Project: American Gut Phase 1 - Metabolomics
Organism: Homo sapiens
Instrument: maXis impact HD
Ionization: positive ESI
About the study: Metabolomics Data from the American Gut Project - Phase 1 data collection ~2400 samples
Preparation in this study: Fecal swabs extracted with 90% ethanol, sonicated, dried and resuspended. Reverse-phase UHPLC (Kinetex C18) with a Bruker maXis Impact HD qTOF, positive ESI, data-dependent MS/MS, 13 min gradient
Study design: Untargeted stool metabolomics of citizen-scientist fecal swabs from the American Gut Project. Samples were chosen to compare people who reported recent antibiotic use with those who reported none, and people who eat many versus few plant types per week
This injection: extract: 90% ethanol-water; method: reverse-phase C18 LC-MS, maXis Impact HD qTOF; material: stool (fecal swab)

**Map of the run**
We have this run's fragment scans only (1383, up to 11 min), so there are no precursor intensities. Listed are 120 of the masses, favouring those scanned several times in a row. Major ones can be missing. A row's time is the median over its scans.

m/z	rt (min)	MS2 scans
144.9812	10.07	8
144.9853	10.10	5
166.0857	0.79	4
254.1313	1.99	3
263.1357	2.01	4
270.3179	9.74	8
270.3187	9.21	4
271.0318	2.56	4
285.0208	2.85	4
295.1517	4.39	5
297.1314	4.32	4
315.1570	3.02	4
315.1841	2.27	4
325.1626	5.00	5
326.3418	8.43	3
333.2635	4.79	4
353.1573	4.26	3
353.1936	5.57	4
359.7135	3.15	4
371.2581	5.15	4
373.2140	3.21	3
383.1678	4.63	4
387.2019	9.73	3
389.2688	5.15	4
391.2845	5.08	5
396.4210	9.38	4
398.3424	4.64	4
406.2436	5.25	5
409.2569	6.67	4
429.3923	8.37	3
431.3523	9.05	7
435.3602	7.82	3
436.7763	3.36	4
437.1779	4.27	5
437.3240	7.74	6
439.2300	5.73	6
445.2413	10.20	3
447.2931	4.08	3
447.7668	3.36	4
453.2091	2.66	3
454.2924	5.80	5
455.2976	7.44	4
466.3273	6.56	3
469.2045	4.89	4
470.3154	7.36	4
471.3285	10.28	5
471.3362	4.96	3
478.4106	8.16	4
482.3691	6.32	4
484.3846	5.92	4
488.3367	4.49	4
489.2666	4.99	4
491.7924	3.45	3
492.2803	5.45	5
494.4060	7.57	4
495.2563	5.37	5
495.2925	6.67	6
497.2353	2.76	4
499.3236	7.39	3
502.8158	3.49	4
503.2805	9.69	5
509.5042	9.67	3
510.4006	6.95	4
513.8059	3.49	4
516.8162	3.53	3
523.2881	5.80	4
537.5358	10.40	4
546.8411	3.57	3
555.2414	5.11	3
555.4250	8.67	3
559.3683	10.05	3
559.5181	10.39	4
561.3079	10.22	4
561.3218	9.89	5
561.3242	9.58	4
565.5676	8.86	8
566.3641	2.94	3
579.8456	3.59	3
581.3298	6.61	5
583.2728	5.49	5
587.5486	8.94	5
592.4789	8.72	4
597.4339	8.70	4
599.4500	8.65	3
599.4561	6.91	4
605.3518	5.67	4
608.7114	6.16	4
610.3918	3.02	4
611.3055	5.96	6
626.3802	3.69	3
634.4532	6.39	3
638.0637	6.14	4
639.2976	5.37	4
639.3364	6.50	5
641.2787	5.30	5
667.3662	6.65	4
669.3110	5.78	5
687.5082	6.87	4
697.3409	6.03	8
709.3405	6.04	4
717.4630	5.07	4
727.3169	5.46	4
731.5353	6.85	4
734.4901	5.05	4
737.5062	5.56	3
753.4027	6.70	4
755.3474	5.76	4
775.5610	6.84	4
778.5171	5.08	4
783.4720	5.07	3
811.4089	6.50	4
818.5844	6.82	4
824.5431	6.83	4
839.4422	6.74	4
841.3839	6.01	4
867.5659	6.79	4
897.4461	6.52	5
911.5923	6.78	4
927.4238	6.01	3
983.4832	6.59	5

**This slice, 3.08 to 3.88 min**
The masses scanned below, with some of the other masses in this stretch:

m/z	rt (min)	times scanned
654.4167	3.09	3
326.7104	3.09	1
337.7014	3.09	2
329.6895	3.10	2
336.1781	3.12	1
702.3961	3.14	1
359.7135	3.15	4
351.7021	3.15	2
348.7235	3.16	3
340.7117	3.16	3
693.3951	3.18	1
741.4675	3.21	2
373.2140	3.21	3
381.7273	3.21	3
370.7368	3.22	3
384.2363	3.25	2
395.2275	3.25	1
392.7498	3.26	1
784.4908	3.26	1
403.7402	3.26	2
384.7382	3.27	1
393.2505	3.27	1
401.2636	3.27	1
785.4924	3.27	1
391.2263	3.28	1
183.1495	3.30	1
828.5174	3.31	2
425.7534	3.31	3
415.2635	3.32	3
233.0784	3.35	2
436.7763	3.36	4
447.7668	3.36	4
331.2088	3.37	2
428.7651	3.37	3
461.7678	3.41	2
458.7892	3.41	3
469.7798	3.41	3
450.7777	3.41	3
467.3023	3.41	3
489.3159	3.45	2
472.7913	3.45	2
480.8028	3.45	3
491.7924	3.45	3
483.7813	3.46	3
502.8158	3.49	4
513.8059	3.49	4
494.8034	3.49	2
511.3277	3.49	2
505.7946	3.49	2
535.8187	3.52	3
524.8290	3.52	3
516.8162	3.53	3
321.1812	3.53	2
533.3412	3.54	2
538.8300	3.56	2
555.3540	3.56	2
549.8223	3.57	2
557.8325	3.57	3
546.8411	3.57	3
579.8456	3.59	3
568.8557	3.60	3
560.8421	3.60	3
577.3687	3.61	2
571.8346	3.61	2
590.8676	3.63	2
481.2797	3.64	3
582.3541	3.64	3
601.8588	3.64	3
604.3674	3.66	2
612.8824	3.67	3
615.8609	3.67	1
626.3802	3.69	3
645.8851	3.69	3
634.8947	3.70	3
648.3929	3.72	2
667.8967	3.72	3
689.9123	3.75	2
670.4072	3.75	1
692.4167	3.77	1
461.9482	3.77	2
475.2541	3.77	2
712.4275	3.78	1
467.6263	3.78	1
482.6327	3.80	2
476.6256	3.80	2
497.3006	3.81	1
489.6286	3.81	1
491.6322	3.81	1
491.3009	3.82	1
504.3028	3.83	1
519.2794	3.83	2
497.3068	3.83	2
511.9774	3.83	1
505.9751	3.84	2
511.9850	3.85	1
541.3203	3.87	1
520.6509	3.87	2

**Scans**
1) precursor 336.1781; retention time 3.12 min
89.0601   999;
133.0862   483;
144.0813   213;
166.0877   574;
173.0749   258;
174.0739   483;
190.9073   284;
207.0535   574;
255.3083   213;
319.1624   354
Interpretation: Best ion formula, uncertain: C16H27NNaO5+.

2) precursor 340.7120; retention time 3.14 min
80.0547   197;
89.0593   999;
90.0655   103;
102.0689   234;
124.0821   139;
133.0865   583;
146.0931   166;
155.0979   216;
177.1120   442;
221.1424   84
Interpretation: By mass alone: 133.0865 C6H13O3+, 89.0593 C4H9O2+. Often a marker: 133.0865 (polyethylene glycol unit), 89.0593 (polyethylene glycol unit); isomers are possible. No formula scored well. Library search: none.

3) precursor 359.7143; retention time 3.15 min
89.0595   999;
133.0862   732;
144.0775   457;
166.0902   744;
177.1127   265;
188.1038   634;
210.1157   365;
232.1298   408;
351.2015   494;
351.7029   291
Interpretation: By mass alone: 133.0862 C6H13O3+, 89.0595 C4H9O2+. Often a marker: 133.0862 (polyethylene glycol unit), 89.0595 (polyethylene glycol unit); isomers are possible. No formula scored well. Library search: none.

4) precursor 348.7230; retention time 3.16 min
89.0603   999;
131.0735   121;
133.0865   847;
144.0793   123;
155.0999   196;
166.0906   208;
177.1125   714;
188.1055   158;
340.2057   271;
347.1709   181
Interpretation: By mass alone: 133.0865 C6H13O3+, 89.0603 C4H9O2+. Often a marker: 133.0865 (polyethylene glycol unit), 89.0603 (polyethylene glycol unit); isomers are possible. No formula scored well. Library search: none.

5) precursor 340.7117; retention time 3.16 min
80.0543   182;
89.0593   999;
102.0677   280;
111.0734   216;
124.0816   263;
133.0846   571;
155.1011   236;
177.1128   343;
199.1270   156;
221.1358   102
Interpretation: By mass alone: 89.0593 C4H9O2+. Often a marker: 89.0593 (polyethylene glycol unit); isomers are possible. No formula scored well. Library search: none.

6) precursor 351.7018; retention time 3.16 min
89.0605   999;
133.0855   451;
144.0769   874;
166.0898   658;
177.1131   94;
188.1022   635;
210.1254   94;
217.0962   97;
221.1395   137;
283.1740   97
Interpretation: By mass alone: 89.0605 C4H9O2+. Often a marker: 89.0605 (polyethylene glycol unit); isomers are possible. No formula scored well. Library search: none.

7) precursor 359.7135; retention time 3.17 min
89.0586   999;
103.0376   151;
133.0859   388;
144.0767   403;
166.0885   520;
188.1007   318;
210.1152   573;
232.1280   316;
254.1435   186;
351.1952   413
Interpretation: By mass alone: 133.0859 C6H13O3+, 89.0586 C4H9O2+. Often a marker: 133.0859 (polyethylene glycol unit), 89.0586 (polyethylene glycol unit); isomers are possible. No formula scored well. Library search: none.

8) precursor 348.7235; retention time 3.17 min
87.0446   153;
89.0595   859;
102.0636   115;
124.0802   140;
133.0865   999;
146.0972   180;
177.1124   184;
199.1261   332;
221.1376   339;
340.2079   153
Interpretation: By mass alone: 133.0865 C6H13O3+, 89.0595 C4H9O2+, 87.0446 C4H7O2+. Often a marker: 133.0865 (polyethylene glycol unit), 89.0595 (polyethylene glycol unit); isomers are possible. No formula scored well. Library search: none.

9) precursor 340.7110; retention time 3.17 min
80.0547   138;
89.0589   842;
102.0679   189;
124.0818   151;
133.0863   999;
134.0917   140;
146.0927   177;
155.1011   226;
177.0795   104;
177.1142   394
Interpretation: By mass alone: 133.0863 C6H13O3+, 89.0589 C4H9O2+. Often a marker: 133.0863 (polyethylene glycol unit), 89.0589 (polyethylene glycol unit); isomers are possible. No formula scored well. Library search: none.

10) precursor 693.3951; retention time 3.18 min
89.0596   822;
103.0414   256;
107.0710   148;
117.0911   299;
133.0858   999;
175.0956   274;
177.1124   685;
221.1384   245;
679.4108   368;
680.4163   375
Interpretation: By mass alone: 117.0911 C6H13O2+, 107.0710 C4H11O3+, 89.0596 C4H9O2+. Often a marker: 89.0596 (polyethylene glycol unit); isomers are possible. No formula scored well. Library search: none.

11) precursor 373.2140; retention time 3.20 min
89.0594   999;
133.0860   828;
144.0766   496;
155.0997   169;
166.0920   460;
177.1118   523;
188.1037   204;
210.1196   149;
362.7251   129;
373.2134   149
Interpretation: Probably not a sample metabolite as such: magnesium adduct ion, MgC11H33N4O8+. Estimated probability 0.58.

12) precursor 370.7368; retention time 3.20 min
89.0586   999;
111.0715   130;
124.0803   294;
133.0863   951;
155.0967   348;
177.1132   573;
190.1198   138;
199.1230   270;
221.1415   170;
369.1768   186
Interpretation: By mass alone: 133.0863 C6H13O3+, 89.0586 C4H9O2+. Often a marker: 133.0863 (polyethylene glycol unit), 89.0586 (polyethylene glycol unit); isomers are possible. No formula scored well. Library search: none.

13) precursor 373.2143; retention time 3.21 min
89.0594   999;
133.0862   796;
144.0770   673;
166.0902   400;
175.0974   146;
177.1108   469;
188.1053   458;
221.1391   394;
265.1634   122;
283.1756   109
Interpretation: Probably not a sample metabolite as such: magnesium adduct ion, MgC11H33N4O8+. Estimated probability 0.58.

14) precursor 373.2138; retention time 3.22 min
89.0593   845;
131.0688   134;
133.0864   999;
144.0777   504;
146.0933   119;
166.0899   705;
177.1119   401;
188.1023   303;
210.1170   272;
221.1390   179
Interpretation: Probably not a sample metabolite as such: magnesium adduct ion, MgC11H33N4O8+. Estimated probability 0.58.

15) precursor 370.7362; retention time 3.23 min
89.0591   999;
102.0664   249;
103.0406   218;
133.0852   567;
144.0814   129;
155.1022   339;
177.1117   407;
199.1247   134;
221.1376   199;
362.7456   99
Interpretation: By mass alone: 144.0814 C10H10N+, 89.0591 C4H9O2+. Often a marker: 89.0591 (polyethylene glycol unit); isomers are possible. No formula scored well. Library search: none.

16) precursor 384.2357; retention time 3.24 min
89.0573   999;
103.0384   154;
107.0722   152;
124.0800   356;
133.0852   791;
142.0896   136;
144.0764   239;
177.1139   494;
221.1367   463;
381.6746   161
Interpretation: Best ion formula, uncertain: C20H34NO6+. A better scan would help confirm this.

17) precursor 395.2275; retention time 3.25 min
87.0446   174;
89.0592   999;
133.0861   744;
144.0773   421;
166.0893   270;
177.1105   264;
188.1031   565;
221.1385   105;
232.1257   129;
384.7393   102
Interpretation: By mass alone: 133.0861 C6H13O3+, 89.0592 C4H9O2+, 87.0446 C4H7O2+. Often a marker: 133.0861 (polyethylene glycol unit), 89.0592 (polyethylene glycol unit); isomers are possible. No formula scored well. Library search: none.

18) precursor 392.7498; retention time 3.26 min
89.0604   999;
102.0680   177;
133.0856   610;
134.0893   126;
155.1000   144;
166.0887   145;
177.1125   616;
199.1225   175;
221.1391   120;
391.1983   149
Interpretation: By mass alone: 89.0604 C4H9O2+. Often a marker: 89.0604 (polyethylene glycol unit); isomers are possible. No formula scored well. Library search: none.

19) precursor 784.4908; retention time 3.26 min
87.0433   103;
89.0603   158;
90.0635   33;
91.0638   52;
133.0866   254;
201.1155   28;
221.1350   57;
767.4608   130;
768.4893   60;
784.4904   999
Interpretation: Likely HO-PEG17-OH, OCCOCCOCCOCCOCCOCCOCCOCCOCCOCCOCCOCCOCCOCCOCCOCCOCCO (C34H70O18, [M+NH4]+). Estimated probability 0.85. Class: Organooxygen compounds.
Assigned peaks:
784.4904: precursor
767.4608: C34H71O18+
201.1155: C13H15NO+•
133.0866: C6H13O3+ from *CCOCCOCCO
89.0603: C4H9O2+ from *CCOCCO
87.0433: C4H7O2+
Ranked candidates for C34H70O18 [M+NH4]+:
HO-PEG17-OH, OCCOCCOCCOCCOCCOCCOCCOCCOCCOCCOCCOCCOCCOCCOCCOCCOCCO, p=85%
none of these, p=15%

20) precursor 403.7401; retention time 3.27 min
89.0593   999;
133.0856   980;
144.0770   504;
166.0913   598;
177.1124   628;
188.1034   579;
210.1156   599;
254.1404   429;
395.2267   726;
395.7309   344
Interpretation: By mass alone: 89.0593 C4H9O2+. Often a marker: 89.0593 (polyethylene glycol unit); isomers are possible. No formula scored well. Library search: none.

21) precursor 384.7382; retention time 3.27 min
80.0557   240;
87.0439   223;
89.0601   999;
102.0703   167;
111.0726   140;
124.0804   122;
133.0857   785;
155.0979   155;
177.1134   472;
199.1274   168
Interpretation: By mass alone: 89.0601 C4H9O2+, 87.0439 C4H7O2+. Often a marker: 89.0601 (polyethylene glycol unit); isomers are possible. No formula scored well. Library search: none.

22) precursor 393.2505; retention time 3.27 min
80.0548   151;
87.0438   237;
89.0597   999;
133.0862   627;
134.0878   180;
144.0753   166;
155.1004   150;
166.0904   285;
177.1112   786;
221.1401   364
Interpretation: By mass alone: 133.0862 C6H13O3+, 89.0597 C4H9O2+, 87.0438 C4H7O2+. Often a marker: 133.0862 (polyethylene glycol unit), 89.0597 (polyethylene glycol unit); isomers are possible. No formula scored well. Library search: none.

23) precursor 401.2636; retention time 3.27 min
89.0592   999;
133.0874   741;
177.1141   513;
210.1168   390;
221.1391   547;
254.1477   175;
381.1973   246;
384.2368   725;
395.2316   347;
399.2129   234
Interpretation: Best ion formula, uncertain: C20H37N2O6+. A better scan would help confirm this. Estimated probability 0.78.
Assigned peaks:
384.2368: C20H34NO6+
221.1391: C10H21O5+
177.1141: C11H15NO+•
133.0874: C9H11N+•
89.0592: C4H9O2+

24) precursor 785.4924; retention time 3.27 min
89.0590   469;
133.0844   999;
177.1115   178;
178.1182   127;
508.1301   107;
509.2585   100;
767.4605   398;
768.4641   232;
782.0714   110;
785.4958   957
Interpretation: Best ion formula, uncertain: C34H74NO18+. The selected precursor is its M+1 isotope peak.

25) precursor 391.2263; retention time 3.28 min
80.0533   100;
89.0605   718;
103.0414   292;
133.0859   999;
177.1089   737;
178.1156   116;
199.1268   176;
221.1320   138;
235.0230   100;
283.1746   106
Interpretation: By mass alone: 133.0859 C6H13O3+, 89.0605 C4H9O2+. Often a marker: 133.0859 (polyethylene glycol unit), 89.0605 (polyethylene glycol unit); isomers are possible. No formula scored well. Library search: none.

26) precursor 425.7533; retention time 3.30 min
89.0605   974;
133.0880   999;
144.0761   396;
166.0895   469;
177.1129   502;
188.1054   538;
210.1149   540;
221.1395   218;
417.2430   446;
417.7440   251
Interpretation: By mass alone: 144.0761 C5H10N3O2+, 89.0605 C4H9O2+. Often a marker: 89.0605 (polyethylene glycol unit); isomers are possible. No formula scored well. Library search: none.

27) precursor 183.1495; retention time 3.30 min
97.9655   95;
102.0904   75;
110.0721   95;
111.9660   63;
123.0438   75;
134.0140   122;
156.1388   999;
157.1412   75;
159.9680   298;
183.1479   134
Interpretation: Best ion formula, uncertain: C10H19N2O+. Estimated probability 0.76.
Assigned peaks:
183.1479: precursor
156.1388: C9H18NO+
102.0904: C5H12NO+

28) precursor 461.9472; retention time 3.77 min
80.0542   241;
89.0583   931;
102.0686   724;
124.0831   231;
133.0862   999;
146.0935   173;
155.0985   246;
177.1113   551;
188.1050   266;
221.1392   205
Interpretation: By mass alone: 133.0862 C6H13O3+. Often a marker: 133.0862 (polyethylene glycol unit); isomers are possible. No formula scored well. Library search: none.

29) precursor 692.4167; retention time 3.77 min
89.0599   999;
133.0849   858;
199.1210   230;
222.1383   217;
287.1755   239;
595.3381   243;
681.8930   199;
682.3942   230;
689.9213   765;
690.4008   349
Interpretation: Best ion formula, uncertain: C34H62NO13+. A better scan would help confirm this.

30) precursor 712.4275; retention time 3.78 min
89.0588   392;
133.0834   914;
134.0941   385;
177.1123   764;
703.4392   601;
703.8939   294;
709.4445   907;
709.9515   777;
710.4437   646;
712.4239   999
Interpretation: By mass alone: 89.0588 C4H9O2+. Often a marker: 89.0588 (polyethylene glycol unit); isomers are possible. No formula scored well. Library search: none.

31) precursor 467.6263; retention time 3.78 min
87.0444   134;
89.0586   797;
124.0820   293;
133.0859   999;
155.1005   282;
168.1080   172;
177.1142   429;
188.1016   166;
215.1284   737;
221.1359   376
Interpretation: By mass alone: 133.0859 C6H13O3+, 89.0586 C4H9O2+, 87.0444 C4H7O2+. Often a marker: 133.0859 (polyethylene glycol unit), 89.0586 (polyethylene glycol unit); isomers are possible. No formula scored well. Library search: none.

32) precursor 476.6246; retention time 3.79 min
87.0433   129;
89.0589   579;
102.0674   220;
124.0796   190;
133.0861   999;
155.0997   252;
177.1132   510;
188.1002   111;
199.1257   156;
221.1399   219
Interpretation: By mass alone: 133.0861 C6H13O3+, 89.0589 C4H9O2+, 87.0433 C4H7O2+. Often a marker: 133.0861 (polyethylene glycol unit), 89.0589 (polyethylene glycol unit); isomers are possible. No formula scored well. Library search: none.

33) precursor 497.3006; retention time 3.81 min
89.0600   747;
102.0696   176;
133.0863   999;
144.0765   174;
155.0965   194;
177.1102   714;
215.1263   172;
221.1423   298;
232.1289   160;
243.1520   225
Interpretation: By mass alone: 133.0863 C6H13O3+, 89.0600 C4H9O2+. Often a marker: 133.0863 (polyethylene glycol unit), 89.0600 (polyethylene glycol unit); isomers are possible. No formula scored well. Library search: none.

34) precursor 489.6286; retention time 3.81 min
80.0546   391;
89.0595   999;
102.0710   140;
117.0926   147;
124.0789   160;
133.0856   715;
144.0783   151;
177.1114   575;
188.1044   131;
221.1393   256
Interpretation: By mass alone: 89.0595 C4H9O2+. Often a marker: 89.0595 (polyethylene glycol unit); isomers are possible. No formula scored well. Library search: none.

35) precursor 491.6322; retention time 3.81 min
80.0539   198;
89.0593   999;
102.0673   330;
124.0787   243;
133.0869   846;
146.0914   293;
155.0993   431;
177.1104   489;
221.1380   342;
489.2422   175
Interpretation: By mass alone: 146.0914 C5H12N3O2+, 89.0593 C4H9O2+. Often a marker: 89.0593 (polyethylene glycol unit); isomers are possible. No formula scored well. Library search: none.

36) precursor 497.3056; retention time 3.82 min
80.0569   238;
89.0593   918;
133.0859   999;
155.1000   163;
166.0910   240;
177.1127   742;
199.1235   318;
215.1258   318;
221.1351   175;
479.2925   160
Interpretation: Neutral losses: H2O to 479.2925. By mass alone: 133.0859 C6H13O3+, 89.0593 C4H9O2+. Often a marker: 133.0859 (polyethylene glycol unit), 89.0593 (polyethylene glycol unit); isomers are possible. No formula scored well. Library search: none.

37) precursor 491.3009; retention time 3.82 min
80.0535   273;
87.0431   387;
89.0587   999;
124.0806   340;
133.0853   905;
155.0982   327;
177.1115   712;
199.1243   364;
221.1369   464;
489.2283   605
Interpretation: Best ion formula, uncertain: C28H43O7+. Another ion of the same compound would help confirm this.

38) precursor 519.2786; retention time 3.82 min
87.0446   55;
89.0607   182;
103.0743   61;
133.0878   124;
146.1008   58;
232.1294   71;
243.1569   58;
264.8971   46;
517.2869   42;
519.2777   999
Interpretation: Ion formula C25H43O11+; adduct and structure open. A better scan would help confirm this.

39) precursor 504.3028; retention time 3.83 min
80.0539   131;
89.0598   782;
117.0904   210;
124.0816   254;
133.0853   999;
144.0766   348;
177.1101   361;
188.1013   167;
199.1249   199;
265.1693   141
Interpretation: Best ion formula, uncertain: C21H46NO12+. Estimated probability 0.81. Class: Organooxygen compounds.
Assigned peaks:
133.0853: C6H13O3+
117.0904: C6H13O2+
89.0598: C4H9O2+

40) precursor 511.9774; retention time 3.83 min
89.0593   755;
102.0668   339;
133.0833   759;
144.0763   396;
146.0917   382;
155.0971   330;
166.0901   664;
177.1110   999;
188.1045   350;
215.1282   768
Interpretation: By mass alone: 146.0917 C5H12N3O2+, 89.0593 C4H9O2+. Often a marker: 89.0593 (polyethylene glycol unit); isomers are possible. No formula scored well. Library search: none.

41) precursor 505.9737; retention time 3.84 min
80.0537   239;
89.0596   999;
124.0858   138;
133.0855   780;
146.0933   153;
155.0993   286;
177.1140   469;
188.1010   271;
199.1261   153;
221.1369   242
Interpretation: By mass alone: 124.0858 C6H10N3+, 89.0596 C4H9O2+. Often a marker: 89.0596 (polyethylene glycol unit); isomers are possible. No formula scored well. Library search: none.

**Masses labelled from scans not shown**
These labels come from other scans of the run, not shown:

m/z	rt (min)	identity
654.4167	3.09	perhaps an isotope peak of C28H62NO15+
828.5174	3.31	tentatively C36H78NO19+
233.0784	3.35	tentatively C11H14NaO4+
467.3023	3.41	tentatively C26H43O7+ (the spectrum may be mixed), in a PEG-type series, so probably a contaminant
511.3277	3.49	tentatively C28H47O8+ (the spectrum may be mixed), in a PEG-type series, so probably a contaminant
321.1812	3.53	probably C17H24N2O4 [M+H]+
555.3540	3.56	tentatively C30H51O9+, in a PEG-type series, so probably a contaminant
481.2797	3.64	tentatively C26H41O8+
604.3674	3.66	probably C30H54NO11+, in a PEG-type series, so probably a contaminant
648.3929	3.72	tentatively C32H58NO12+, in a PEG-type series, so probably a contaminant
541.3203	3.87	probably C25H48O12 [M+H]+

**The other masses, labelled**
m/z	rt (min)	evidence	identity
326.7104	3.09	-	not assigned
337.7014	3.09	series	probably a PEG-type polymer or detergent, in a series 44.026 Da apart in neutral mass
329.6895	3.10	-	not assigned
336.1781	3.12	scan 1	tentatively C16H27NNaO5+
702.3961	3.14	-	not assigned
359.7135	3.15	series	probably a PEG-type polymer or detergent, in a series 44.026 Da apart in neutral mass
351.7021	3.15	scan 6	not assigned
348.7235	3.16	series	probably a PEG-type polymer or detergent, in a series 44.026 Da apart in neutral mass
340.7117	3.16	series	probably a PEG-type polymer or detergent, in a series 44.026 Da apart in neutral mass
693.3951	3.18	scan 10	not assigned
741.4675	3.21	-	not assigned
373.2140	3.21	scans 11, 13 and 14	probably a magnesium adduct ion
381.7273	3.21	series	probably a PEG-type polymer or detergent, in a series 44.026 Da apart in neutral mass
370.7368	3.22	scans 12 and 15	not assigned
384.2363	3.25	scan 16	tentatively C20H34NO6+
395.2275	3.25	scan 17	not assigned
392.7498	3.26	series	probably a PEG-type polymer or detergent, in a series 44.026 Da apart in neutral mass
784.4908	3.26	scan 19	likely HO-PEG17-OH, C34H70O18 [M+NH4]+, usually a lab contaminant
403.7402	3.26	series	probably a PEG-type polymer or detergent, in a series 44.026 Da apart in neutral mass
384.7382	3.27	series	probably a PEG-type polymer or detergent, in a series 44.026 Da apart in neutral mass
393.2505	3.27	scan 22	not assigned
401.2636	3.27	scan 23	tentatively C20H37N2O6+
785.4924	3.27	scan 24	perhaps an isotope peak of C34H74NO18+
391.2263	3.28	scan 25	not assigned
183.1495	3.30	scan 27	tentatively C10H19N2O+
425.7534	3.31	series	probably a PEG-type polymer or detergent, in a series 44.026 Da apart in neutral mass
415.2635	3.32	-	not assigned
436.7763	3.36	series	probably a PEG-type polymer or detergent, in a series 44.026 Da apart in neutral mass
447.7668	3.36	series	probably a PEG-type polymer or detergent, in a series 44.026 Da apart in neutral mass
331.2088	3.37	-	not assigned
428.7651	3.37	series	probably a PEG-type polymer or detergent, in a series 44.026 Da apart in neutral mass
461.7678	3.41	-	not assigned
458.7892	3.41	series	probably a PEG-type polymer or detergent, in a series 44.026 Da apart in neutral mass
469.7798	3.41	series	probably a PEG-type polymer or detergent, in a series 44.026 Da apart in neutral mass
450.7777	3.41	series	probably a PEG-type polymer or detergent, in a series 44.026 Da apart in neutral mass
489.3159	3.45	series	probably a PEG-type polymer or detergent, in a series 44.026 Da apart in neutral mass
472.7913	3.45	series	probably a PEG-type polymer or detergent, in a series 44.026 Da apart in neutral mass
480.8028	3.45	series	probably a PEG-type polymer or detergent, in a series 44.026 Da apart in neutral mass
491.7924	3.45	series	probably a PEG-type polymer or detergent, in a series 44.026 Da apart in neutral mass
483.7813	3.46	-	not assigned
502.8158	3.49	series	probably a PEG-type polymer or detergent, in a series 44.026 Da apart in neutral mass
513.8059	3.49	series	probably a PEG-type polymer or detergent, in a series 44.026 Da apart in neutral mass
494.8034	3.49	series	probably a PEG-type polymer or detergent, in a series 44.026 Da apart in neutral mass
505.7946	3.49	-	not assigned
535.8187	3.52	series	probably a PEG-type polymer or detergent, in a series 44.026 Da apart in neutral mass
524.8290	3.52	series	probably a PEG-type polymer or detergent, in a series 44.026 Da apart in neutral mass
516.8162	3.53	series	probably a PEG-type polymer or detergent, in a series 44.026 Da apart in neutral mass
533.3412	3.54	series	probably a PEG-type polymer or detergent, in a series 44.026 Da apart in neutral mass
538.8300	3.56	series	probably a PEG-type polymer or detergent, in a series 44.026 Da apart in neutral mass
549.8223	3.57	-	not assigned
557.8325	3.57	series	probably a PEG-type polymer or detergent, in a series 44.026 Da apart in neutral mass
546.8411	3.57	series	probably a PEG-type polymer or detergent, in a series 44.026 Da apart in neutral mass
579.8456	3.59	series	probably a PEG-type polymer or detergent, in a series 44.026 Da apart in neutral mass
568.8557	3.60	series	probably a PEG-type polymer or detergent, in a series 44.026 Da apart in neutral mass
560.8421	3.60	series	probably a PEG-type polymer or detergent, in a series 44.026 Da apart in neutral mass
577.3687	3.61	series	probably a PEG-type polymer or detergent, in a series 44.026 Da apart in neutral mass
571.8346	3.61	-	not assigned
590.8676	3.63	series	probably a PEG-type polymer or detergent, in a series 44.026 Da apart in neutral mass
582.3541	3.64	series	probably a PEG-type polymer or detergent, in a series 44.026 Da apart in neutral mass
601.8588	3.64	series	probably a PEG-type polymer or detergent, in a series 44.026 Da apart in neutral mass
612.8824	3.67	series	probably a PEG-type polymer or detergent, in a series 44.026 Da apart in neutral mass
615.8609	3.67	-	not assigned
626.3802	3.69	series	probably a PEG-type polymer or detergent, in a series 44.026 Da apart in neutral mass
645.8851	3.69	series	probably a PEG-type polymer or detergent, in a series 44.026 Da apart in neutral mass
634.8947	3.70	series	probably a PEG-type polymer or detergent, in a series 44.026 Da apart in neutral mass
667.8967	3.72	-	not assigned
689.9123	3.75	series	probably a PEG-type polymer or detergent, in a series 44.026 Da apart in neutral mass
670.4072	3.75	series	probably a PEG-type polymer or detergent, in a series 44.026 Da apart in neutral mass
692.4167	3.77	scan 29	tentatively C34H62NO13+, in a PEG-type series, so probably a contaminant
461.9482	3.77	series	probably a PEG-type polymer or detergent, in a series 44.026 Da apart in neutral mass
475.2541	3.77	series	probably a PEG-type polymer or detergent, in a series 44.026 Da apart in neutral mass
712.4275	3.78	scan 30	not assigned
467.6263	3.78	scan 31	not assigned
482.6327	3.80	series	probably a PEG-type polymer or detergent, in a series 44.026 Da apart in neutral mass
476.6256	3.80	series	probably a PEG-type polymer or detergent, in a series 44.026 Da apart in neutral mass
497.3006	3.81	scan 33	not assigned
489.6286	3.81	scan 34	not assigned
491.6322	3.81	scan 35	not assigned
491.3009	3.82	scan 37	tentatively C28H43O7+, in a PEG-type series, so probably a contaminant
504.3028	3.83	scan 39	tentatively C21H46NO12+
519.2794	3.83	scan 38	probably C25H43O11+, in a PEG-type series, so probably a contaminant
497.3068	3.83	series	probably a PEG-type polymer or detergent, in a series 44.026 Da apart in neutral mass
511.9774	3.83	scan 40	not assigned
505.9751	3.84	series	probably a PEG-type polymer or detergent, in a series 44.026 Da apart in neutral mass
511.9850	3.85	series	probably a PEG-type polymer or detergent, in a series 44.026 Da apart in neutral mass
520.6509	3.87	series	probably a PEG-type polymer or detergent, in a series 44.026 Da apart in neutral mass